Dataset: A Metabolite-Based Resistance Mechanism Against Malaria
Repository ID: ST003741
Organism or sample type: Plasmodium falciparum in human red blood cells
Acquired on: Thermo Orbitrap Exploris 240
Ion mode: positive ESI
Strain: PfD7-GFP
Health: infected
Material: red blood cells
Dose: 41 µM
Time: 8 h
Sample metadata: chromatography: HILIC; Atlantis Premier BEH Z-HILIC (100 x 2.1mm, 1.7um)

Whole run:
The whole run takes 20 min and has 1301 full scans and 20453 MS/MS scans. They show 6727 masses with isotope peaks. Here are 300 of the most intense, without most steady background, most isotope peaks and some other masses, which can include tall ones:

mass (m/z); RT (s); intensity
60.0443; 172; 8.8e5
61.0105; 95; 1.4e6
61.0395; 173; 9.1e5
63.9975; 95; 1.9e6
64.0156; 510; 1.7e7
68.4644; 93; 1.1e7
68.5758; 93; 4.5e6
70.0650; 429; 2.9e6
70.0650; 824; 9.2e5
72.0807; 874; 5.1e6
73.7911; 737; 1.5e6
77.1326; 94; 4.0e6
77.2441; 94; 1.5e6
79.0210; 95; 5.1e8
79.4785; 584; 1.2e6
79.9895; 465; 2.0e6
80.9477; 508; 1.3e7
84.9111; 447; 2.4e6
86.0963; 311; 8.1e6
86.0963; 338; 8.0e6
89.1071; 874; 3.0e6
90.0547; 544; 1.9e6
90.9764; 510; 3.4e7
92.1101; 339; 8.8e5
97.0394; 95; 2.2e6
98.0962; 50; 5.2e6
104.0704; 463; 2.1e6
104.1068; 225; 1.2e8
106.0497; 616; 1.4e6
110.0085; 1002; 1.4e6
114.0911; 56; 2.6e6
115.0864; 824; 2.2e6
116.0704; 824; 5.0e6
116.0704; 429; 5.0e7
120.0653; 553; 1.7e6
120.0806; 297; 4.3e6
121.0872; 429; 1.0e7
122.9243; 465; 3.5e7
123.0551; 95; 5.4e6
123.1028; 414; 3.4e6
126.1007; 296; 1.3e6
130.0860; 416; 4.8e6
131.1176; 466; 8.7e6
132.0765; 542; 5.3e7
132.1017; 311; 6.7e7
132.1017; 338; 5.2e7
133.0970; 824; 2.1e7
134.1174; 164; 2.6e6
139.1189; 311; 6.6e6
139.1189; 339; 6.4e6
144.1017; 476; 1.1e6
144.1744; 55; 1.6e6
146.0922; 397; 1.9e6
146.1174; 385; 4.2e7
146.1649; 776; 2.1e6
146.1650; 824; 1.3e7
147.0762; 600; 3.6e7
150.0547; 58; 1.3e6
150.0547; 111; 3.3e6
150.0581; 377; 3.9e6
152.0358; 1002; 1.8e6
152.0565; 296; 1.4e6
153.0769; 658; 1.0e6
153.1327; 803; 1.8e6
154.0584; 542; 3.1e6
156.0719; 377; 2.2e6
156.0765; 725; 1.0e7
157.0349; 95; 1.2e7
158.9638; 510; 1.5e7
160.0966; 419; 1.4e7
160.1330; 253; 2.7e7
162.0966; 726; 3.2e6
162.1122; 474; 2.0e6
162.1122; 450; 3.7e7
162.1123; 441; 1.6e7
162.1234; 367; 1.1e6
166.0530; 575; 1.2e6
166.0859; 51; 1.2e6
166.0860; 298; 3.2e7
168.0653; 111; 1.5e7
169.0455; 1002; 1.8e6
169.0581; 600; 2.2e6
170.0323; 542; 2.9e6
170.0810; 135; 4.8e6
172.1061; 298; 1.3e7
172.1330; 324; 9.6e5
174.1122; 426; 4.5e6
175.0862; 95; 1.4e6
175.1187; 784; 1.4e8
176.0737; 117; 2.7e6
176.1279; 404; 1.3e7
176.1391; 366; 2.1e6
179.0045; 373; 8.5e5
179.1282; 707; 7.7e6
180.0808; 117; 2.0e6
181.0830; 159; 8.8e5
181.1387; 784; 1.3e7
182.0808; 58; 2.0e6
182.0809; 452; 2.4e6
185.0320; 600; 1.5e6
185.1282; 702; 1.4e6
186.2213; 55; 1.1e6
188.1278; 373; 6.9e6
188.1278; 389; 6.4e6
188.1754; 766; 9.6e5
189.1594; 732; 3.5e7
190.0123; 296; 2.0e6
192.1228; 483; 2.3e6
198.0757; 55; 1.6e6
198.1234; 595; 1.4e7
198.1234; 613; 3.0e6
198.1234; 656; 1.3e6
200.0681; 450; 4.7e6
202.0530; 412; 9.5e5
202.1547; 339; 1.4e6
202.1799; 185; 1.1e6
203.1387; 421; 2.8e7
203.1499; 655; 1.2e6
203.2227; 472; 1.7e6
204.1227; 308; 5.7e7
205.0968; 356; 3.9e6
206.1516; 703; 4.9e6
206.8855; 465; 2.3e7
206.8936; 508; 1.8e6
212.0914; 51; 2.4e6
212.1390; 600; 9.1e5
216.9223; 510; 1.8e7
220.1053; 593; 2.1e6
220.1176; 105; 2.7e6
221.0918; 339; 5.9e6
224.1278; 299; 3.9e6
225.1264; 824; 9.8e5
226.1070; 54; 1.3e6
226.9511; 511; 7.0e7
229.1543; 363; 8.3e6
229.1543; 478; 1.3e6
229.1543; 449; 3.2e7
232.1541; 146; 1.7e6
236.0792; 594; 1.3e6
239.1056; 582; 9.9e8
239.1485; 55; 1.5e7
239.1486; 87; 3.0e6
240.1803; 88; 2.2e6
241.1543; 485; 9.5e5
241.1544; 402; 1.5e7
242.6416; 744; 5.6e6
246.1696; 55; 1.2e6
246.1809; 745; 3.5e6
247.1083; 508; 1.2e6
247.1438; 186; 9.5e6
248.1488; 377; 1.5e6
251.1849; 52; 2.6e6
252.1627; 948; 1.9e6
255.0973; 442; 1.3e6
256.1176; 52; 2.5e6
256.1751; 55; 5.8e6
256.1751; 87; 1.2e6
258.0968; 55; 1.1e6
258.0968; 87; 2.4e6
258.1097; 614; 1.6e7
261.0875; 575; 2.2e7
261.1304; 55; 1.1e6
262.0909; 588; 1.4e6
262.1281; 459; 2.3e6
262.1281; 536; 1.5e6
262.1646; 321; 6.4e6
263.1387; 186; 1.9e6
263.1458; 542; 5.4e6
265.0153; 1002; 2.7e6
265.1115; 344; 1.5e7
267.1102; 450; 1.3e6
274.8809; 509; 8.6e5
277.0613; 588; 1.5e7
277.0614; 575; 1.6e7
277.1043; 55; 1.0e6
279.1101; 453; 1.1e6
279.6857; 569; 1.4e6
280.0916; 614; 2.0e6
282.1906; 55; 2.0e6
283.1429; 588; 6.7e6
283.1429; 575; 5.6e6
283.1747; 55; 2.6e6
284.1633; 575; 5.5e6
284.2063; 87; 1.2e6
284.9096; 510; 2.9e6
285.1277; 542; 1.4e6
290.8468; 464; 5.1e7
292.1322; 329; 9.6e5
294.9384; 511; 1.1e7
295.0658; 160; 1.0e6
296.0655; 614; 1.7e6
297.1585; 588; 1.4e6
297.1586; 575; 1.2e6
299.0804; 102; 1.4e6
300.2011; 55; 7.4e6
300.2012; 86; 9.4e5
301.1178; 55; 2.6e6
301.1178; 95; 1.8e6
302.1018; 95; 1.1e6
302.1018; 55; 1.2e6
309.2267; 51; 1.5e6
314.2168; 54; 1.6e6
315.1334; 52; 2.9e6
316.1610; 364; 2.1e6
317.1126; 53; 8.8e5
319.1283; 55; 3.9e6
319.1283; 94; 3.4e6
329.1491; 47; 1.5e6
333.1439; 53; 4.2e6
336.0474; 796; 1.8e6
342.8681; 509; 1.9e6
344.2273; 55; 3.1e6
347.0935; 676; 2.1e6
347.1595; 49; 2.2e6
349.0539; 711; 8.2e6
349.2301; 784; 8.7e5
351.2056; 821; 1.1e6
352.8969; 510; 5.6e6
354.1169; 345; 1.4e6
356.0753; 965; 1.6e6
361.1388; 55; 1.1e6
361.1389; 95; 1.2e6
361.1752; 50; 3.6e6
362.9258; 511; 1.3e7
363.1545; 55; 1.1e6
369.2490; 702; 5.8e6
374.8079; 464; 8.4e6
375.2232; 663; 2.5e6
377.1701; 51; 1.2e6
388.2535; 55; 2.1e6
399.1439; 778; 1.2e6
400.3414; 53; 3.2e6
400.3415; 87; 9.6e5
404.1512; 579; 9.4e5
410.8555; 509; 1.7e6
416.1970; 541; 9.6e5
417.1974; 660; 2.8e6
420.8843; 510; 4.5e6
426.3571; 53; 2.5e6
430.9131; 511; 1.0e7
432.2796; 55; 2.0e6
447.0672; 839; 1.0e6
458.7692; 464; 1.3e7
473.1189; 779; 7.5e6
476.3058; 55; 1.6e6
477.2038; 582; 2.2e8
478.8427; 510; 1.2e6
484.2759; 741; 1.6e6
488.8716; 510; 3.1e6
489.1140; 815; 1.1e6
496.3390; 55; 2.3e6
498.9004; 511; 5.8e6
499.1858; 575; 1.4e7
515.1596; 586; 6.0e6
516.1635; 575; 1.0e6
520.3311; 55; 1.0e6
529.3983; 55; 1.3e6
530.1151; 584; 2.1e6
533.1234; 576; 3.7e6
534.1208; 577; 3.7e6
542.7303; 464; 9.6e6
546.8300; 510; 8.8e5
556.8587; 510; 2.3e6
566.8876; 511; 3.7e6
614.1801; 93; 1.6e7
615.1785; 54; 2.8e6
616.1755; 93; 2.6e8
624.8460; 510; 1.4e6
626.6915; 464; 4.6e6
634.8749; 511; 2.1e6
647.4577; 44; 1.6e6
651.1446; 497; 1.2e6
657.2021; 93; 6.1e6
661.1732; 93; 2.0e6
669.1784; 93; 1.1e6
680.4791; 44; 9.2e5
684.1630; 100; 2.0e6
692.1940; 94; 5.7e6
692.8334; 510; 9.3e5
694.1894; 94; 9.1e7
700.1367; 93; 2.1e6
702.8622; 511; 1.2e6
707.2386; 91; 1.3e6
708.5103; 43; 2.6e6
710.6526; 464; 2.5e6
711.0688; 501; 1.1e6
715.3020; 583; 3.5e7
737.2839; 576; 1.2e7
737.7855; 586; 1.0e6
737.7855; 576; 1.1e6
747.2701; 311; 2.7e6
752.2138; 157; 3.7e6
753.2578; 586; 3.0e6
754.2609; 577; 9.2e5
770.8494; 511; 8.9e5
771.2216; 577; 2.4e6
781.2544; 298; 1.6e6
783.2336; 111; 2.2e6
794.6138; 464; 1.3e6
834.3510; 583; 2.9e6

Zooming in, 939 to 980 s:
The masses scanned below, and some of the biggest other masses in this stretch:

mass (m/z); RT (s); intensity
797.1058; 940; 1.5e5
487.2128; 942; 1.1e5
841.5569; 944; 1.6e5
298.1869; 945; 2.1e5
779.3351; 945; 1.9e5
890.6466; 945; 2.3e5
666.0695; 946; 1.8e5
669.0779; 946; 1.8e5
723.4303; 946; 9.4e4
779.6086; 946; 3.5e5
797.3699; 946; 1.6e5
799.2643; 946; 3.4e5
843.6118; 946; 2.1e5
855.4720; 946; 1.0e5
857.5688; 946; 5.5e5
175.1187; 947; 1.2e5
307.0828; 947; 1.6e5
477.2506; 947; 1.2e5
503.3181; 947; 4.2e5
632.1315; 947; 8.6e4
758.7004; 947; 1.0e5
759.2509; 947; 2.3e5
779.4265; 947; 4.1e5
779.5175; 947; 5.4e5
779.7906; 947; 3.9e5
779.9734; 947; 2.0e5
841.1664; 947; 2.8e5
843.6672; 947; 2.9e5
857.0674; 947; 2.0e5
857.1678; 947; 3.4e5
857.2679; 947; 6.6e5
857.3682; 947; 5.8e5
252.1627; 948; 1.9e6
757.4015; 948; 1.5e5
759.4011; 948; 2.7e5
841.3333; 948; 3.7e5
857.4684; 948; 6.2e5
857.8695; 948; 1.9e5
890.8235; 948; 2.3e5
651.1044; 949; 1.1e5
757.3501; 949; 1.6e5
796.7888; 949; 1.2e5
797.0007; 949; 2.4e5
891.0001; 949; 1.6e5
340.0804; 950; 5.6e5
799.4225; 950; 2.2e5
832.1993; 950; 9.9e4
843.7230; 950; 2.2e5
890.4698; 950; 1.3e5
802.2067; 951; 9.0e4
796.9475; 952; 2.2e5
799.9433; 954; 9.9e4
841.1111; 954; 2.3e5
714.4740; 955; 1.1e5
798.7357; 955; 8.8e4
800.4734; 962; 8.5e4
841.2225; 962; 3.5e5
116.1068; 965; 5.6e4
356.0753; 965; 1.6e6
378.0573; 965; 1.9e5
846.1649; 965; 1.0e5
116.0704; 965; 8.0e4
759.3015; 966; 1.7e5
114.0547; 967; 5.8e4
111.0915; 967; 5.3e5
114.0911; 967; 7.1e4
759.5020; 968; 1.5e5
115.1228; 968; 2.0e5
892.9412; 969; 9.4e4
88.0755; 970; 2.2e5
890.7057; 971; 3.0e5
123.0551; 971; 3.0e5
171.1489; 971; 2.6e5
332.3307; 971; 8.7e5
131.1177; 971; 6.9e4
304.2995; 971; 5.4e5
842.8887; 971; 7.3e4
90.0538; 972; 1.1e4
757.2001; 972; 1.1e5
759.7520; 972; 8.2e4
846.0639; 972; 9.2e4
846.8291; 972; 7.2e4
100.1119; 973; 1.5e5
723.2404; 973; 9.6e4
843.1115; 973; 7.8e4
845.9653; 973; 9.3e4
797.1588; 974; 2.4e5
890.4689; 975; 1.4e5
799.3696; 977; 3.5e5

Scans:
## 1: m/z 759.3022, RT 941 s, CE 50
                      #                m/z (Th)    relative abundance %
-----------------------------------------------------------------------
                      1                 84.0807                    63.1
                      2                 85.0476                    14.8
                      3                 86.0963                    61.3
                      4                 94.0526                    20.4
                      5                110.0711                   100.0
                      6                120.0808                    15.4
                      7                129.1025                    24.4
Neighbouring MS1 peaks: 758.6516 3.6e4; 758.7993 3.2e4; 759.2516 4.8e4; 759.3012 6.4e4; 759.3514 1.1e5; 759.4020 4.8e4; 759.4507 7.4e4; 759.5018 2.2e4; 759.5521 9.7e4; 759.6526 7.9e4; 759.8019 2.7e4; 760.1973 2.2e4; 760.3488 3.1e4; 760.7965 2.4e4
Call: No formula scored well. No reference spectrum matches. The spectrum may be mixed.

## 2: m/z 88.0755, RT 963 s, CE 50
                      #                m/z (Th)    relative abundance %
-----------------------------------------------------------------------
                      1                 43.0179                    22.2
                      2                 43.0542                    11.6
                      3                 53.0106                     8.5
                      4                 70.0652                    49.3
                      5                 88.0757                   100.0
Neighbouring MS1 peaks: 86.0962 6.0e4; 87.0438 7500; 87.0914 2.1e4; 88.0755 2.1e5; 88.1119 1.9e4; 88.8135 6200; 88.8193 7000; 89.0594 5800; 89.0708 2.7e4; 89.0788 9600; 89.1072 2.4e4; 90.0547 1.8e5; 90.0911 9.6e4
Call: Likely formula C4H9NO ([M+H]+, ion C4H10NO+). Estimated probability 0.93.
Peak assignments: m/z 88.0757 C4H10NO+ (precursor); m/z 70.0652 C4H8N+ (loss of H2O); m/z 43.0542 C3H7+ (loss of CH3NO); m/z 43.0179 C2H3O+ (loss of C2H7N)
Ranked candidates for C4H9NO [M+H]+: 3-aminobutan-2-one, CC(=O)C(C)N 19%; other 81%

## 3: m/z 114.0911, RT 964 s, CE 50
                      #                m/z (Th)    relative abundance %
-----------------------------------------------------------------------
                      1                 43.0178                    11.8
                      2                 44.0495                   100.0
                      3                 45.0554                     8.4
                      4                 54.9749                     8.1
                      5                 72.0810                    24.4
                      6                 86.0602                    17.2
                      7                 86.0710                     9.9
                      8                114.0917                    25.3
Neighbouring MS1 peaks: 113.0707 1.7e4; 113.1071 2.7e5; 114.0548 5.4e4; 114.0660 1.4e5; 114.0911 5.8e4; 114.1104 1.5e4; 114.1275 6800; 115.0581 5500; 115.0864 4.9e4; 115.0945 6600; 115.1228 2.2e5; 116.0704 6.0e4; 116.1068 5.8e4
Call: The ion is C6H12NO+. Estimated probability 0.97.
Peak assignments: m/z 114.0917 C6H12NO+ (precursor); m/z 86.0602 C4H8NO+ (loss of C2H4); m/z 72.0810 C4H10N+ (loss of C2H2O); m/z 44.0495 C2H6N+ (loss of C4H6O); m/z 43.0178 C2H3O+ (loss of C4H9N)

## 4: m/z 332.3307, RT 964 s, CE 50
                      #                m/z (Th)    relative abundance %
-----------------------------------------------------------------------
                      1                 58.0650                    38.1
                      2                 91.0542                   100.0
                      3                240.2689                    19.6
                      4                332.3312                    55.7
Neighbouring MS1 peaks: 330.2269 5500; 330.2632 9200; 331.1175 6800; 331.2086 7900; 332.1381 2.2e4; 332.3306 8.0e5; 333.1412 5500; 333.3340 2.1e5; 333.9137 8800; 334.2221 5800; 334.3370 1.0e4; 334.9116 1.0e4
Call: Benzyl-dimethyl-tetradecylammonium, CCCCCCCCCCCCCC[N+](C)(C)Cc1ccccc1 or a close isomer (C23H42N, [M]+). Estimated probability 0.96. Class: Benzene and substituted derivatives.
Peak assignments: m/z 332.3312 C23H42N+ (precursor); m/z 240.2689 C16H34N+ (loss of C7H8); m/z 91.0542 C7H7+; m/z 58.0650 C3H8N+

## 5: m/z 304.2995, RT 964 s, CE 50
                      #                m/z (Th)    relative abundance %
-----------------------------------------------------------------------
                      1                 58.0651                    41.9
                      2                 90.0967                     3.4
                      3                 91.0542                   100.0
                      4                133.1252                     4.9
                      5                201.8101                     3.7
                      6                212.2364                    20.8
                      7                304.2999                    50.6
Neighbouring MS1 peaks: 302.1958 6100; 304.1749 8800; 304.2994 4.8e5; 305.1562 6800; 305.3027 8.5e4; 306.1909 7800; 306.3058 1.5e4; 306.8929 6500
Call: Benzododecinium, CCCCCCCCCCCC[N+](C)(C)Cc1ccccc1 or a close isomer (C21H38N, [M]+). Estimated probability 0.97. Class: Benzene and substituted derivatives.
Peak assignments: m/z 304.2999 C21H38N+ (precursor); m/z 212.2364 C14H30N+ (loss of C7H8); m/z 91.0542 C7H7+; m/z 58.0651 C3H8N+

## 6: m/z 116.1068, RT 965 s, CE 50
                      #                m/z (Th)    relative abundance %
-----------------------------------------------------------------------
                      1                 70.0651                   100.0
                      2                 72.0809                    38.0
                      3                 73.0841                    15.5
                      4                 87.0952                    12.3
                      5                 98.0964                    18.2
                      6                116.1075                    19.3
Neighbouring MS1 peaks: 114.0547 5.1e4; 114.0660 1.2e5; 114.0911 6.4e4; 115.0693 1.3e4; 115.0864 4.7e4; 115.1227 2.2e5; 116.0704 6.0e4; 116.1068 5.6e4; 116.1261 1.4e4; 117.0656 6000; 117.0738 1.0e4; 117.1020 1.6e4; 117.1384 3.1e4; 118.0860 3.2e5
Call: The ion is C6H14NO+. Estimated probability 1.00.
Peak assignments: m/z 116.1075 C6H14NO+ (precursor); m/z 98.0964 C6H12N+ (loss of H2O); m/z 72.0809 C4H10N+ (loss of C2H4O); m/z 70.0651 C4H8N+ (loss of C2H6O)

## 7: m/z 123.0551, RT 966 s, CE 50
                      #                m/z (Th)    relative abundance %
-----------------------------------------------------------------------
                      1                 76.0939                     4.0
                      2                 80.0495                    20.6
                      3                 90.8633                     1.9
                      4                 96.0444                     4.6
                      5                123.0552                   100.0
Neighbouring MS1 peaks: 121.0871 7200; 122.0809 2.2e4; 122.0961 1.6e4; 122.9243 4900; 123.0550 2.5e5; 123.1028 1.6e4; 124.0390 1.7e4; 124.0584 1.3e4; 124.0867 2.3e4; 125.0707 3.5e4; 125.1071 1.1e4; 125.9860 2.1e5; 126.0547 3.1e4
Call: Likely formula C6H6N2O ([M+H]+, ion C6H7N2O+). Estimated probability 0.95.
Peak assignments: m/z 123.0552 C6H7N2O+ (precursor); m/z 96.0444 C5H6NO+ (loss of HCN); m/z 80.0495 C5H6N+ (loss of HNCO)
Ranked candidates for C6H6N2O [M+H]+: Nicotinamide, NC(=O)c1cccnc1 49%; Isonicotinamide, NC(=O)c1ccncc1 36%; other 15%

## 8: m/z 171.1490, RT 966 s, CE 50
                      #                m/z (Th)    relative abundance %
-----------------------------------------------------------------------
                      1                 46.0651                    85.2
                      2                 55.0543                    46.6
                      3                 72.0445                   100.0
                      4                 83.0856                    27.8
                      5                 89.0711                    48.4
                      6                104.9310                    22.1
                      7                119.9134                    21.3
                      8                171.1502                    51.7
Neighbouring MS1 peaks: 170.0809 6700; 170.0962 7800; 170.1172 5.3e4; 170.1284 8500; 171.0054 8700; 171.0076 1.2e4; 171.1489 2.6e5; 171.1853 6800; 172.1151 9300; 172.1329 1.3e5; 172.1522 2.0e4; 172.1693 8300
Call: Best structure, with high confidence: 3-Cyclohexyl-1,1-dimethylurea, CN(C)C(=O)NC1CCCCC1 (C9H18N2O, [M+H]+). Estimated probability 0.92. Class: Organic carbonic acids and derivatives.
Peak assignments: m/z 171.1502 C9H19N2O+ (precursor); m/z 89.0711 C3H9N2O+ (loss of C6H10); m/z 83.0856 C6H11+ from *C1CCCCC1; m/z 72.0445 C3H6NO+ (loss of C6H13N); m/z 55.0543 C4H7+ (loss of C5H12N2O); m/z 46.0651 C2H8N+ (loss of C7H11NO)
Ranked candidates for C9H18N2O [M+H]+: 3-Cyclohexyl-1,1-dimethylurea, CN(C)C(=O)NC1CCCCC1 92%; other 8%

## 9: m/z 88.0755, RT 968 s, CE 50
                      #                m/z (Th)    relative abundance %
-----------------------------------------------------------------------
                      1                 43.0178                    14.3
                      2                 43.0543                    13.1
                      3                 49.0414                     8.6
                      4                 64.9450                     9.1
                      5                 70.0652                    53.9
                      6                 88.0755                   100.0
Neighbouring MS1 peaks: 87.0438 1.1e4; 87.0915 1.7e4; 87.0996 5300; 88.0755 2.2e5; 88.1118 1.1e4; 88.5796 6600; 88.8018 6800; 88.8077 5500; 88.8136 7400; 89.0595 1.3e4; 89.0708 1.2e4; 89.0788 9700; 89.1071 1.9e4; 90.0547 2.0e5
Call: The ion is C4H10NO+. Estimated probability 0.99.
Peak assignments: m/z 88.0755 C4H10NO+ (precursor); m/z 70.0652 C4H8N+ (loss of H2O); m/z 43.0543 C3H7+ (loss of CH3NO); m/z 43.0178 C2H3O+ (loss of C2H7N)

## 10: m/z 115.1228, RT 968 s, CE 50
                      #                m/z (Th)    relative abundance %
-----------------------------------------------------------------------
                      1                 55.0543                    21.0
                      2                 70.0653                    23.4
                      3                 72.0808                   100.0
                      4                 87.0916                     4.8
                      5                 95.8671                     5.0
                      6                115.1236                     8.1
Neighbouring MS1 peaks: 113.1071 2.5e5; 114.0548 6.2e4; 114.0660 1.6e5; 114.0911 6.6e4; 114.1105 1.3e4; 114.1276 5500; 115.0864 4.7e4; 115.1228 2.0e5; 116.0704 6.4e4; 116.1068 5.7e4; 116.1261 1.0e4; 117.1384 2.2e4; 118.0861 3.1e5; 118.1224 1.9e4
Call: Likely formula C6H14N2 ([M+H]+, ion C6H15N2+). Estimated probability 0.74.
Peak assignments: m/z 115.1236 C6H15N2+ (precursor); m/z 87.0916 C4H11N2+ (loss of C2H4); m/z 72.0808 C4H10N+ (loss of C2H5N); m/z 70.0653 C4H8N+ (loss of C2H7N); m/z 55.0543 C4H7+ (loss of C2H8N2)
Ranked candidates for C6H14N2 [M+H]+: 2,4,5-trimethylimidazolidine, CC1NC(C)C(C)N1 5%; 2-methyl-1,3-diazepane, CC1NCCCCN1 4%; N'-ethenylbutane-1,4-diamine, C=CNCCCCN 4%; 2-(aziridin-1-yl)-2-methylpropan-1-amine, CC(C)(CN)N1CC1 3%; other 84%

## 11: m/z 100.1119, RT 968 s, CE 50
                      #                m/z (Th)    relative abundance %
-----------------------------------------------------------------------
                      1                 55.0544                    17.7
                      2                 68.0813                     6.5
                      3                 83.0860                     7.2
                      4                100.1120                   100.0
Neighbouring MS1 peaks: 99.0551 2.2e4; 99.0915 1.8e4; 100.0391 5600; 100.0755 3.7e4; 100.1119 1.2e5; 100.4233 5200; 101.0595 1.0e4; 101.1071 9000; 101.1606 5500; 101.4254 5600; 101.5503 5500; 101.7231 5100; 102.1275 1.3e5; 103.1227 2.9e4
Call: The ion is C6H14N+. Estimated probability 1.00.
Peak assignments: m/z 100.1120 C6H14N+ (precursor); m/z 83.0860 C6H11+ (loss of NH3); m/z 55.0544 C4H7+ (loss of C2H7N)

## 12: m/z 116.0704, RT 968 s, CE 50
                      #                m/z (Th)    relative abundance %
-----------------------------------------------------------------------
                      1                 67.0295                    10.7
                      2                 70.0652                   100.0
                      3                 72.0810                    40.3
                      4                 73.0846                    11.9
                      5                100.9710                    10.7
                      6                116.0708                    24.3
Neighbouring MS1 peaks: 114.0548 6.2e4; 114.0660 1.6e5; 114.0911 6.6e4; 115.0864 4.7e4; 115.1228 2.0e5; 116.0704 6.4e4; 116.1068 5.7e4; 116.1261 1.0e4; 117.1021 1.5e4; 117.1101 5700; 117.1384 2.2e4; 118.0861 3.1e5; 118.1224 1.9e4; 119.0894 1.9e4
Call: Best structure, with high confidence: Proline, O=C(O)C1CCCN1 (C5H9NO2, [M+H]+). Estimated probability 0.94.
Peak assignments: m/z 116.0708 C5H10NO2+ (precursor); m/z 72.0810 C4H10N+ (loss of CO2); m/z 70.0652 C4H8N+ pyrrolinium (proline/pyrrolidine immonium)
Ranked candidates for C5H9NO2 [M+H]+: Proline, O=C(O)C1CCCN1 94%; other 6%

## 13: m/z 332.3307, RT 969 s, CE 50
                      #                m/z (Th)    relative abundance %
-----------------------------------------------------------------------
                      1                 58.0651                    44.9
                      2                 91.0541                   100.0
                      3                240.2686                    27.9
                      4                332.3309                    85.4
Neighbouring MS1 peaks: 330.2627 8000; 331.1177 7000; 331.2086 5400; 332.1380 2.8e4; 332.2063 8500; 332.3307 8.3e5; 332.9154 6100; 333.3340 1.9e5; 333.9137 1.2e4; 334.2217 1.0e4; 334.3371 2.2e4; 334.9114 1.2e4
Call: Benzyl-dimethyl-tetradecylammonium, CCCCCCCCCCCCCC[N+](C)(C)Cc1ccccc1 or a close isomer (C23H42N, [M]+). Estimated probability 0.97. Class: Benzene and substituted derivatives.
Peak assignments: m/z 332.3309 C23H42N+ (precursor); m/z 240.2686 C16H34N+ (loss of C7H8); m/z 91.0541 C7H7+; m/z 58.0651 C3H8N+

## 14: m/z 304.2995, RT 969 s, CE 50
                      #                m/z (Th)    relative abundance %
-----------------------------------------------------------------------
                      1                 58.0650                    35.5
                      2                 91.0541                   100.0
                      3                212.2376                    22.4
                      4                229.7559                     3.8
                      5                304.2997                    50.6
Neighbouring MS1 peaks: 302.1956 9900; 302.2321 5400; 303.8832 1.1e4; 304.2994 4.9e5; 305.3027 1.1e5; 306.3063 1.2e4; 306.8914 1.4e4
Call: Benzododecinium, CCCCCCCCCCCC[N+](C)(C)Cc1ccccc1 or a close isomer (C21H38N, [M]+). Estimated probability 0.97. Class: Benzene and substituted derivatives.
Peak assignments: m/z 304.2997 C21H38N+ (precursor); m/z 212.2376 C14H30N+ (loss of C7H8); m/z 91.0541 C7H7+; m/z 58.0650 C3H8N+

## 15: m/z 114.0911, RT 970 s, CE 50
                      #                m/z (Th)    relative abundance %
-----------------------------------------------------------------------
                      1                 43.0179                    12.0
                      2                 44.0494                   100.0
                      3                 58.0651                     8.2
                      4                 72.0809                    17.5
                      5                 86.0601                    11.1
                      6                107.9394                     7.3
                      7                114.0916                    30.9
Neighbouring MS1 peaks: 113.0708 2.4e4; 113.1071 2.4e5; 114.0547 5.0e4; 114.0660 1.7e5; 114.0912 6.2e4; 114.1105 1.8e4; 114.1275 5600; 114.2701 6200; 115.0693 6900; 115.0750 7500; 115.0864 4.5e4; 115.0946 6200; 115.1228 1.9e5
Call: The ion is C6H12NO+. Estimated probability 0.97.
Peak assignments: m/z 114.0916 C6H12NO+ (precursor); m/z 86.0601 C4H8NO+ (loss of C2H4); m/z 72.0809 C4H10N+ (loss of C2H2O); m/z 58.0651 C3H8N+ (loss of C3H4O); m/z 44.0494 C2H6N+ (loss of C4H6O); m/z 43.0179 C2H3O+ (loss of C4H9N)

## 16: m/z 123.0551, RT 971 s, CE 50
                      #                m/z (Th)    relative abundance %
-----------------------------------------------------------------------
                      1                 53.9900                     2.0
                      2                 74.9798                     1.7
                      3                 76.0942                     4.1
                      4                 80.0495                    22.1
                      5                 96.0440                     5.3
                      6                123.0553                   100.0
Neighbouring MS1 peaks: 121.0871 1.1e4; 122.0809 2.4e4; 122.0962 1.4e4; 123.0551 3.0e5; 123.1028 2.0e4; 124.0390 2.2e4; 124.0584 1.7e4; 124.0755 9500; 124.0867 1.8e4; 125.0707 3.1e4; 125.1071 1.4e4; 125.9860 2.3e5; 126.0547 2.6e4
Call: Likely formula C6H6N2O ([M+H]+, ion C6H7N2O+). Estimated probability 0.93.
Peak assignments: m/z 123.0553 C6H7N2O+ (precursor); m/z 96.0440 C5H6NO+ (loss of HCN); m/z 80.0495 C5H6N+ (loss of HNCO)

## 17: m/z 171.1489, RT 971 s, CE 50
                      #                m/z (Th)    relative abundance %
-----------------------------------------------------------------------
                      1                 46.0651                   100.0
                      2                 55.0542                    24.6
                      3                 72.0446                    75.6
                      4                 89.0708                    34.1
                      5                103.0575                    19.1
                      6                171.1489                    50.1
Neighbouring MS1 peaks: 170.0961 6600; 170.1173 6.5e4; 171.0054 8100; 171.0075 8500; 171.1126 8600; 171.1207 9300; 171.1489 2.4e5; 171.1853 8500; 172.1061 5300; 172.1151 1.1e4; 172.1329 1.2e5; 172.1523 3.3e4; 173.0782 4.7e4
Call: Likely formula C9H18N2O ([M+H]+, ion C9H19N2O+). Estimated probability 0.99. Class: Organic carbonic acids and derivatives.
Peak assignments: m/z 171.1489 C9H19N2O+ (precursor); m/z 89.0708 C3H9N2O+ (loss of C6H10); m/z 72.0446 C3H6NO+ (loss of C6H13N); m/z 55.0542 C4H7+ (loss of C5H12N2O); m/z 46.0651 C2H8N+ (loss of C7H11NO)
Ranked candidates for C9H18N2O [M+H]+: 3-Cyclohexyl-1,1-dimethylurea, CN(C)C(=O)NC1CCCCC1 31%; other 69%

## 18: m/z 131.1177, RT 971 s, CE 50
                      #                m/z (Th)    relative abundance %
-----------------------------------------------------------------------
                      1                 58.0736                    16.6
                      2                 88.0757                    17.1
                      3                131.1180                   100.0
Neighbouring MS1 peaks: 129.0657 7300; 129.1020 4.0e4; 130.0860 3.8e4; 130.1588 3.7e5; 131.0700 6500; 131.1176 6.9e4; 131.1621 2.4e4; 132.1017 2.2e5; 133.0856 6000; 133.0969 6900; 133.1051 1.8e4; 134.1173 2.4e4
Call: The ion is C6H15N2O+. Estimated probability 1.00.
Peak assignments: m/z 131.1180 C6H15N2O+ (precursor); m/z 88.0757 C4H10NO+ (loss of C2H5N)

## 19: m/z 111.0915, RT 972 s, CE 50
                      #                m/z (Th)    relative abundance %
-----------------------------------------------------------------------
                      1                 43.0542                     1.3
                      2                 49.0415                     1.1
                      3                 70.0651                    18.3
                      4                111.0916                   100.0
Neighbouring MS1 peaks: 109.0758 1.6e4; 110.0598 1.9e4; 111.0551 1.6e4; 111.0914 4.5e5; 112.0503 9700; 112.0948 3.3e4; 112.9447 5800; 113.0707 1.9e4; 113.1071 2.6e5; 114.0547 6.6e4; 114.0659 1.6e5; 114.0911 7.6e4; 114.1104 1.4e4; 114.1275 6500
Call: The ion is C6H11N2+. Estimated probability 0.99.
Peak assignments: m/z 111.0916 C6H11N2+ (precursor); m/z 70.0651 C4H8N+ (loss of C2H3N); m/z 43.0542 C3H7+ (loss of C3H4N2)

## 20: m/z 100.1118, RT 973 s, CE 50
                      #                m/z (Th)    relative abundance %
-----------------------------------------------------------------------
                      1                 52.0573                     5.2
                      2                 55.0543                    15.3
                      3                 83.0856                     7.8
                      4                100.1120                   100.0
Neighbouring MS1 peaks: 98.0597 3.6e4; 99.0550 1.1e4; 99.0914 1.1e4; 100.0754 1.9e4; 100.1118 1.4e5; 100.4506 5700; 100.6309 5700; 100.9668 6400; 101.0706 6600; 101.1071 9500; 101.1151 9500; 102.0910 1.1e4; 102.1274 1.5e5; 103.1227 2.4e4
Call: The ion is C6H14N+. Estimated probability 1.00.
Peak assignments: m/z 100.1120 C6H14N+ (precursor); m/z 83.0856 C6H11+ (loss of NH3); m/z 55.0543 C4H7+ (loss of C2H7N)

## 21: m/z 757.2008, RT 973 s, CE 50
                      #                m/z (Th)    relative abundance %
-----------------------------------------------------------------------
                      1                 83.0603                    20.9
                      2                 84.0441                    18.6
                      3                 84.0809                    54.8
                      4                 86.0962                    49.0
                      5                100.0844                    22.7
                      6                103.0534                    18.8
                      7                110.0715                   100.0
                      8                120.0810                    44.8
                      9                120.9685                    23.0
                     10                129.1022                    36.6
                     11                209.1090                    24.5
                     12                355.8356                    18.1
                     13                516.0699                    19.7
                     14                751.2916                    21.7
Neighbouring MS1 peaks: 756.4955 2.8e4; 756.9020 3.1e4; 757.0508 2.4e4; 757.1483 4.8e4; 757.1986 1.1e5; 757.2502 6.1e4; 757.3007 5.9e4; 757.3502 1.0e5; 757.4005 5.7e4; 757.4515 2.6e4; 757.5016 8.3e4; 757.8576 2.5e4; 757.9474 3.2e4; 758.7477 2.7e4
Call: Formula candidates: C23H42N4O22P+ 0.33. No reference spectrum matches. The spectrum may be mixed.

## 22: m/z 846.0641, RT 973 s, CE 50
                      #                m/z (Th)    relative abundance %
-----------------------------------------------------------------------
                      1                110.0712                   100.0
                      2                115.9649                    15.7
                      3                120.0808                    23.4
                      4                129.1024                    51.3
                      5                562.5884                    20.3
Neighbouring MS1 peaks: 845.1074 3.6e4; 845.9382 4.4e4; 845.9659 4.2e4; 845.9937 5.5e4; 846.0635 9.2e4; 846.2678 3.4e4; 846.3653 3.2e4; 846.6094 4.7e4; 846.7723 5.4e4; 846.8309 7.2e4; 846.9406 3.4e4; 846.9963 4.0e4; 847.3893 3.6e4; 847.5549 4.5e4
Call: No formula scored well. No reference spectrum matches. The spectrum may be mixed.

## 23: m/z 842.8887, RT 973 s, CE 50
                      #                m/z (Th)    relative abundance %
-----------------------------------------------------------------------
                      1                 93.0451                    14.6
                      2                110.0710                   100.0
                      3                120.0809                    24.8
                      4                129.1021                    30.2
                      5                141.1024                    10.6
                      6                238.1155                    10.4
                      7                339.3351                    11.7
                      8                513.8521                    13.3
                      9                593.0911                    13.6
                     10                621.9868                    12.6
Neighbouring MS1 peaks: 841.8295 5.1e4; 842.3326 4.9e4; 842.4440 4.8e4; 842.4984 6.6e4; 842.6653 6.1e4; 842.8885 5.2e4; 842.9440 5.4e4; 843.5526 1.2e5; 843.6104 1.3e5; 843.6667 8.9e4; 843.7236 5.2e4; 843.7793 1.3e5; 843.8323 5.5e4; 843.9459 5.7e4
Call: No formula scored well. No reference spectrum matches. The spectrum may be mixed.

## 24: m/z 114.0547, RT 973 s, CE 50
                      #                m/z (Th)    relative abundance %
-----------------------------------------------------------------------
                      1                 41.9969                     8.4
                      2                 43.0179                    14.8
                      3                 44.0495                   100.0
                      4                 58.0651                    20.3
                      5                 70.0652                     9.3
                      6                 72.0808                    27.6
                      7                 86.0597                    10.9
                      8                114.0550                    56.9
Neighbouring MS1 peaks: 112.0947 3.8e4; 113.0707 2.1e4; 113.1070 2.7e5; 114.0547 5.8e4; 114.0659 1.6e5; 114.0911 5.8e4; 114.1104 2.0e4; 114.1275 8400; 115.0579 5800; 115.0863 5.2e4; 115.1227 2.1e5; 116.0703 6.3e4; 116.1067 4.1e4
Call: The ion is C5H8NO2+. Estimated probability 1.00. The spectrum may be mixed.
Peak assignments: m/z 114.0550 C5H8NO2+ (precursor); m/z 86.0597 C4H8NO+ (loss of CO); m/z 70.0652 C4H8N+ (loss of CO2); m/z 58.0651 C3H8N+ (loss of C2O2); m/z 44.0495 C2H6N+ (loss of C3H2O2); m/z 43.0179 C2H3O+ (loss of C3H5NO); m/z 41.9969 CNO+ (loss of C4H8O)
Ranked candidates: N-acetylalanine, CC(=O)NC(C)C(=O)O as [M+H-H2O]+ 27%; 1-methylpyrrole-2,4-diol, Cn1cc(O)cc1O as [M+H]+ 4%; other 69%

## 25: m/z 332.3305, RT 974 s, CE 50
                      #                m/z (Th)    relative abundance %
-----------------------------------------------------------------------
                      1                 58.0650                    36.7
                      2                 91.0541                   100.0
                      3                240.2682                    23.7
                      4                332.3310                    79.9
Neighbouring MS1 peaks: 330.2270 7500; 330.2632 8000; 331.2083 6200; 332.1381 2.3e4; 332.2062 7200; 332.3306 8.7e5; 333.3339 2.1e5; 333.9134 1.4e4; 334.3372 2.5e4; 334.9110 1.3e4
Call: Benzyl-dimethyl-tetradecylammonium, CCCCCCCCCCCCCC[N+](C)(C)Cc1ccccc1 or a close isomer (C23H42N, [M]+). Estimated probability 0.97. Class: Benzene and substituted derivatives.
Peak assignments: m/z 332.3310 C23H42N+ (precursor); m/z 240.2682 C16H34N+ (loss of C7H8); m/z 91.0541 C7H7+; m/z 58.0650 C3H8N+

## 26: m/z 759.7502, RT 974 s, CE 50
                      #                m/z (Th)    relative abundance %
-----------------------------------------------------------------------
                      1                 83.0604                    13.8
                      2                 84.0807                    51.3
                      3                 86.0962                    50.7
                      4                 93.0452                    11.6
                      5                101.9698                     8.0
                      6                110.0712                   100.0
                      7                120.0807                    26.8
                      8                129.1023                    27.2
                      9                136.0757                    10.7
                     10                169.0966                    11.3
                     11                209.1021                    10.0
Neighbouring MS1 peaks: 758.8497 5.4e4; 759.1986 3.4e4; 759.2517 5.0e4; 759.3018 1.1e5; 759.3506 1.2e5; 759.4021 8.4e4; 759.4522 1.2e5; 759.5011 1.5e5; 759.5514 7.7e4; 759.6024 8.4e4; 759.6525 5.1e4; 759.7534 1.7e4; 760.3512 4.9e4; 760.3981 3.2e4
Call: No formula scored well. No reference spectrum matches. The spectrum may be mixed.

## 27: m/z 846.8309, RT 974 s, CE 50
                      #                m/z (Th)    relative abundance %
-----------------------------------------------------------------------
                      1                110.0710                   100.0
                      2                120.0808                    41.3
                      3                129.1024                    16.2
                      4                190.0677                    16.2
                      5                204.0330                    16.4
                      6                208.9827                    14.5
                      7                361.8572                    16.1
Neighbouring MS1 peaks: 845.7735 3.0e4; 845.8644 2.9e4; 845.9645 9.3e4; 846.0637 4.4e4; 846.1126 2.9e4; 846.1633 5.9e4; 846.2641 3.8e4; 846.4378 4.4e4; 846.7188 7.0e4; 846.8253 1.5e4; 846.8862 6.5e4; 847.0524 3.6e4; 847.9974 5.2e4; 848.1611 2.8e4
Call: No formula scored well. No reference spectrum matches. The spectrum may be mixed.

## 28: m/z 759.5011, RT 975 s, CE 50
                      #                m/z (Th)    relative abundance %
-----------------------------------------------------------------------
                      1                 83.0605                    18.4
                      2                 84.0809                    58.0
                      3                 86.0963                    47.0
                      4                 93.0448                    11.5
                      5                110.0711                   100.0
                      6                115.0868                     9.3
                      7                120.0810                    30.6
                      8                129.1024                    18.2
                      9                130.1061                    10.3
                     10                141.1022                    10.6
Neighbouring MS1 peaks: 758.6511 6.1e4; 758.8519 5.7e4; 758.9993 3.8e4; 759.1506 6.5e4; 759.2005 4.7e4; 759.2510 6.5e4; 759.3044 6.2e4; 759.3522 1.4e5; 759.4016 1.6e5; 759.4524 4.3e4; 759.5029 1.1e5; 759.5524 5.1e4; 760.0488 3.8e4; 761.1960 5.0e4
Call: No formula scored well. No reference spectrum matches. The spectrum may be mixed.

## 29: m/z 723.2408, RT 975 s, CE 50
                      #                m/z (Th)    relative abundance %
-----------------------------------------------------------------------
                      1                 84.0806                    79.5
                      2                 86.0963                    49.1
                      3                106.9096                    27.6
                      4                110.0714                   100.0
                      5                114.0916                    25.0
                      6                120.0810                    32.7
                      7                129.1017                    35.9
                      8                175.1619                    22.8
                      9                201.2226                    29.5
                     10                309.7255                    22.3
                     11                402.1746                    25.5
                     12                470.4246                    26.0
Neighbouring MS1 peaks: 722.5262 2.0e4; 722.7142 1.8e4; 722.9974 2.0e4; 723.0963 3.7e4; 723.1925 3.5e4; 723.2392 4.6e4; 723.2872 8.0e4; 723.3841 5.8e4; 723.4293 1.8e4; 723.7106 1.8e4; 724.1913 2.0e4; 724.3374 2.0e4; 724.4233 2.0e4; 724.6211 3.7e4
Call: No formula scored well. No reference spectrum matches. The spectrum may be mixed.

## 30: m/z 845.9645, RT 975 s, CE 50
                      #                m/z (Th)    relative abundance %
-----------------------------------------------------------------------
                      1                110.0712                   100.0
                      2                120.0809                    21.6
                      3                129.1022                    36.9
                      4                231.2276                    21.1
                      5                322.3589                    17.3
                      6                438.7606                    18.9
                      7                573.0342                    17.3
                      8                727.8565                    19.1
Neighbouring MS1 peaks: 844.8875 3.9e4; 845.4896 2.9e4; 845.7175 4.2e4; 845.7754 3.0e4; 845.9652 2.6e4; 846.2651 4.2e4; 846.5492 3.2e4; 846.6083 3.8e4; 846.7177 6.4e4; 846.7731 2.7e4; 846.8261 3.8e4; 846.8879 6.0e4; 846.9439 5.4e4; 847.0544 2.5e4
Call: No formula scored well. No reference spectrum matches. The spectrum may be mixed.

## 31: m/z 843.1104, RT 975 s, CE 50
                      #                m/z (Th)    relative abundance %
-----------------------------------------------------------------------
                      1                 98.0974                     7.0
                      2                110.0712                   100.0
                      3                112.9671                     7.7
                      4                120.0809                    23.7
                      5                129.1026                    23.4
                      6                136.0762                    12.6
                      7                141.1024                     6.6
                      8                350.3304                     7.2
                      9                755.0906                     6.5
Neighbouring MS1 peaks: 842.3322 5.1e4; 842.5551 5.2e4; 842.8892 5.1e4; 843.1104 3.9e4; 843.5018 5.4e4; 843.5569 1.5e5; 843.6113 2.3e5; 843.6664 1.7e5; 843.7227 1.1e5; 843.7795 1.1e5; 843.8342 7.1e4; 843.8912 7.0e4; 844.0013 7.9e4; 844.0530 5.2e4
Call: No formula scored well. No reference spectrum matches. The spectrum may be mixed.

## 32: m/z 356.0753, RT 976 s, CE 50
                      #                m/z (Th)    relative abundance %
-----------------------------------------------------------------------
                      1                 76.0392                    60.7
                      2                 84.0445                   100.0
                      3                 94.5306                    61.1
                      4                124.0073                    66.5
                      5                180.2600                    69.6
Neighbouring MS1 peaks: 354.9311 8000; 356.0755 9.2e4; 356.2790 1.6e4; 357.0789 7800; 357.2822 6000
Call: [M+H]+ of C10H17N3O9S; a weak lead is Glutathionesulfonic acid, NC(CCC(=O)NC(CS(=O)(=O)O)C(=O)NCC(=O)O)C(=O)O or something close to it.

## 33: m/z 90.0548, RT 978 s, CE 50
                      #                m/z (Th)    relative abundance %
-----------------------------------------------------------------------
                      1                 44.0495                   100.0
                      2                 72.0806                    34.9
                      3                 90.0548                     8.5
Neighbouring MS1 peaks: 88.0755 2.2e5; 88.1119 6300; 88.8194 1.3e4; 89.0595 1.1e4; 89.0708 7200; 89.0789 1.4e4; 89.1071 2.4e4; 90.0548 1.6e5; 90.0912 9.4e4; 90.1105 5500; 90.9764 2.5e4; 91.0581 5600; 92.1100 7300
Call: [M+H]+ of C3H7NO2; best candidate, uncertain: Alanine, CC(N)C(=O)O. Estimated probability 0.51. Class: Carboxylic acids and derivatives.
Peak assignments: m/z 90.0548 C3H8NO2+ (precursor); m/z 44.0495 C2H6N+ (loss of CH2O2)
Ranked candidates for C3H7NO2 [M+H]+: Alanine, CC(N)C(=O)O 51%; Sarcosine, CNCC(=O)O 13%; other 36%

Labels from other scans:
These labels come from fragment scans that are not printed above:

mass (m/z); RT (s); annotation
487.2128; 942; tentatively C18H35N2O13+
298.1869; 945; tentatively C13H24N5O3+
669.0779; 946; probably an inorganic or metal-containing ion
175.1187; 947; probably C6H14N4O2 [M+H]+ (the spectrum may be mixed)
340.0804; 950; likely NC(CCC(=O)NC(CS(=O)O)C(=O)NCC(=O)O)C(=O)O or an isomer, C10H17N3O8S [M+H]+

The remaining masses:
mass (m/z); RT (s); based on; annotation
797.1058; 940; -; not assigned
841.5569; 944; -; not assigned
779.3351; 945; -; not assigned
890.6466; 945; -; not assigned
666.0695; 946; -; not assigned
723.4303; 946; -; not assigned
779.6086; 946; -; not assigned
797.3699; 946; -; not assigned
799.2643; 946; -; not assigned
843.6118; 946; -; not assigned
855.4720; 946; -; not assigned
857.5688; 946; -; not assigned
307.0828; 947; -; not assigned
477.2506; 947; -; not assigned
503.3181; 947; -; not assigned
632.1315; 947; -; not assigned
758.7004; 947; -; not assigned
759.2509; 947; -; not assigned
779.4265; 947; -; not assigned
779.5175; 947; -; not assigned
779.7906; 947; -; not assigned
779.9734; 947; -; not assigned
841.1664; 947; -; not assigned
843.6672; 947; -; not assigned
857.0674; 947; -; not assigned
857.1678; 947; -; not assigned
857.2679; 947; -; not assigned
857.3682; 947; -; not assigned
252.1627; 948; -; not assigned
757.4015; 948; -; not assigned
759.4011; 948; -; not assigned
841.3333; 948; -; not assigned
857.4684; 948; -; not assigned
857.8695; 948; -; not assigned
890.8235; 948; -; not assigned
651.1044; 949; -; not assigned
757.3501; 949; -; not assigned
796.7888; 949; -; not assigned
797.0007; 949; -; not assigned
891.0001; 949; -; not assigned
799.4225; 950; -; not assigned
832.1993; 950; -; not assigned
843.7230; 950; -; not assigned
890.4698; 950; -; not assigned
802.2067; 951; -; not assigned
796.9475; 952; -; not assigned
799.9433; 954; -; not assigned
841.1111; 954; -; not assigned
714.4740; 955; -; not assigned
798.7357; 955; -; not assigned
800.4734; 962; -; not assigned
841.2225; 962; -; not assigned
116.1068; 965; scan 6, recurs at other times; C6H14NO+ (perhaps background, or a peak's tail)
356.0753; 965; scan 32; tentatively Glutathionesulfonic acid or an isomer, C10H17N3O9S [M+H]+
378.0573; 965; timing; probably [M+Na]+ of the molecule that gives 356.0753 (tentatively Glutathionesulfonic acid or an isomer)
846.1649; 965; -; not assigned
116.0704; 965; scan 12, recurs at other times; Proline, C5H9NO2 [M+H]+ (perhaps background, or a peak's tail)
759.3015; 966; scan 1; not assigned
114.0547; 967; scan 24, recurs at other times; C5H8NO2+ (the spectrum may be mixed) (perhaps background, or a peak's tail)
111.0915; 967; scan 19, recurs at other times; C6H11N2+ (perhaps background, or a peak's tail)
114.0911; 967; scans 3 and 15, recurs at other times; C6H12NO+ (perhaps background, or a peak's tail)
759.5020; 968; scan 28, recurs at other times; not assigned (perhaps background, or a peak's tail)
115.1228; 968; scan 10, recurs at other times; probably C6H14N2 [M+H]+ (perhaps background, or a peak's tail)
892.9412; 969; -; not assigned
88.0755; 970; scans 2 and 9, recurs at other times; probably C4H9NO [M+H]+ (perhaps background, or a peak's tail)
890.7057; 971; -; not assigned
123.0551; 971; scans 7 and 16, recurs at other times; probably C6H6N2O [M+H]+ (perhaps background, or a peak's tail)
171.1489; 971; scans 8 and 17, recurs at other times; 3-Cyclohexyl-1,1-dimethylurea, C9H18N2O [M+H]+ (perhaps background, or a peak's tail)
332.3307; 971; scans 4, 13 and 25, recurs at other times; Benzyl-dimethyl-tetradecylammonium or an isomer, C23H42N [M]+, usually a lab contaminant (perhaps background, or a peak's tail)
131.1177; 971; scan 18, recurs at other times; C6H15N2O+ (perhaps background, or a peak's tail)
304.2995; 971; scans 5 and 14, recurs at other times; Benzododecinium or an isomer, C21H38N [M]+, usually a lab contaminant (perhaps background, or a peak's tail)
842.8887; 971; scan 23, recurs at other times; not assigned (perhaps background, or a peak's tail)
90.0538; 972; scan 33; tentatively Alanine, C3H7NO2 [M+H]+
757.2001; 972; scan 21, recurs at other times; not assigned (perhaps background, or a peak's tail)
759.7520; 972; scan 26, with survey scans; probably an isotope peak of 759.2512
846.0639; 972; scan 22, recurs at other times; not assigned (perhaps background, or a peak's tail)
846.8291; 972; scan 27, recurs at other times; not assigned (perhaps background, or a peak's tail)
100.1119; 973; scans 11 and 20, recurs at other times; C6H14N+ (perhaps background, or a peak's tail)
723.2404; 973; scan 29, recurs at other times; not assigned (perhaps background, or a peak's tail)
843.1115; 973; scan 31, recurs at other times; not assigned (perhaps background, or a peak's tail)
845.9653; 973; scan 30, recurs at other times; not assigned (perhaps background, or a peak's tail)
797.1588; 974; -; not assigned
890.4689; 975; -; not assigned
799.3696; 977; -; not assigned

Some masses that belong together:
- At 965 s, 2 masses probably come from one molecule, tentatively Glutathionesulfonic acid or an isomer (C10H17N3O9S): 356.0753 [M+H]+ and 378.0573 [M+Na]+.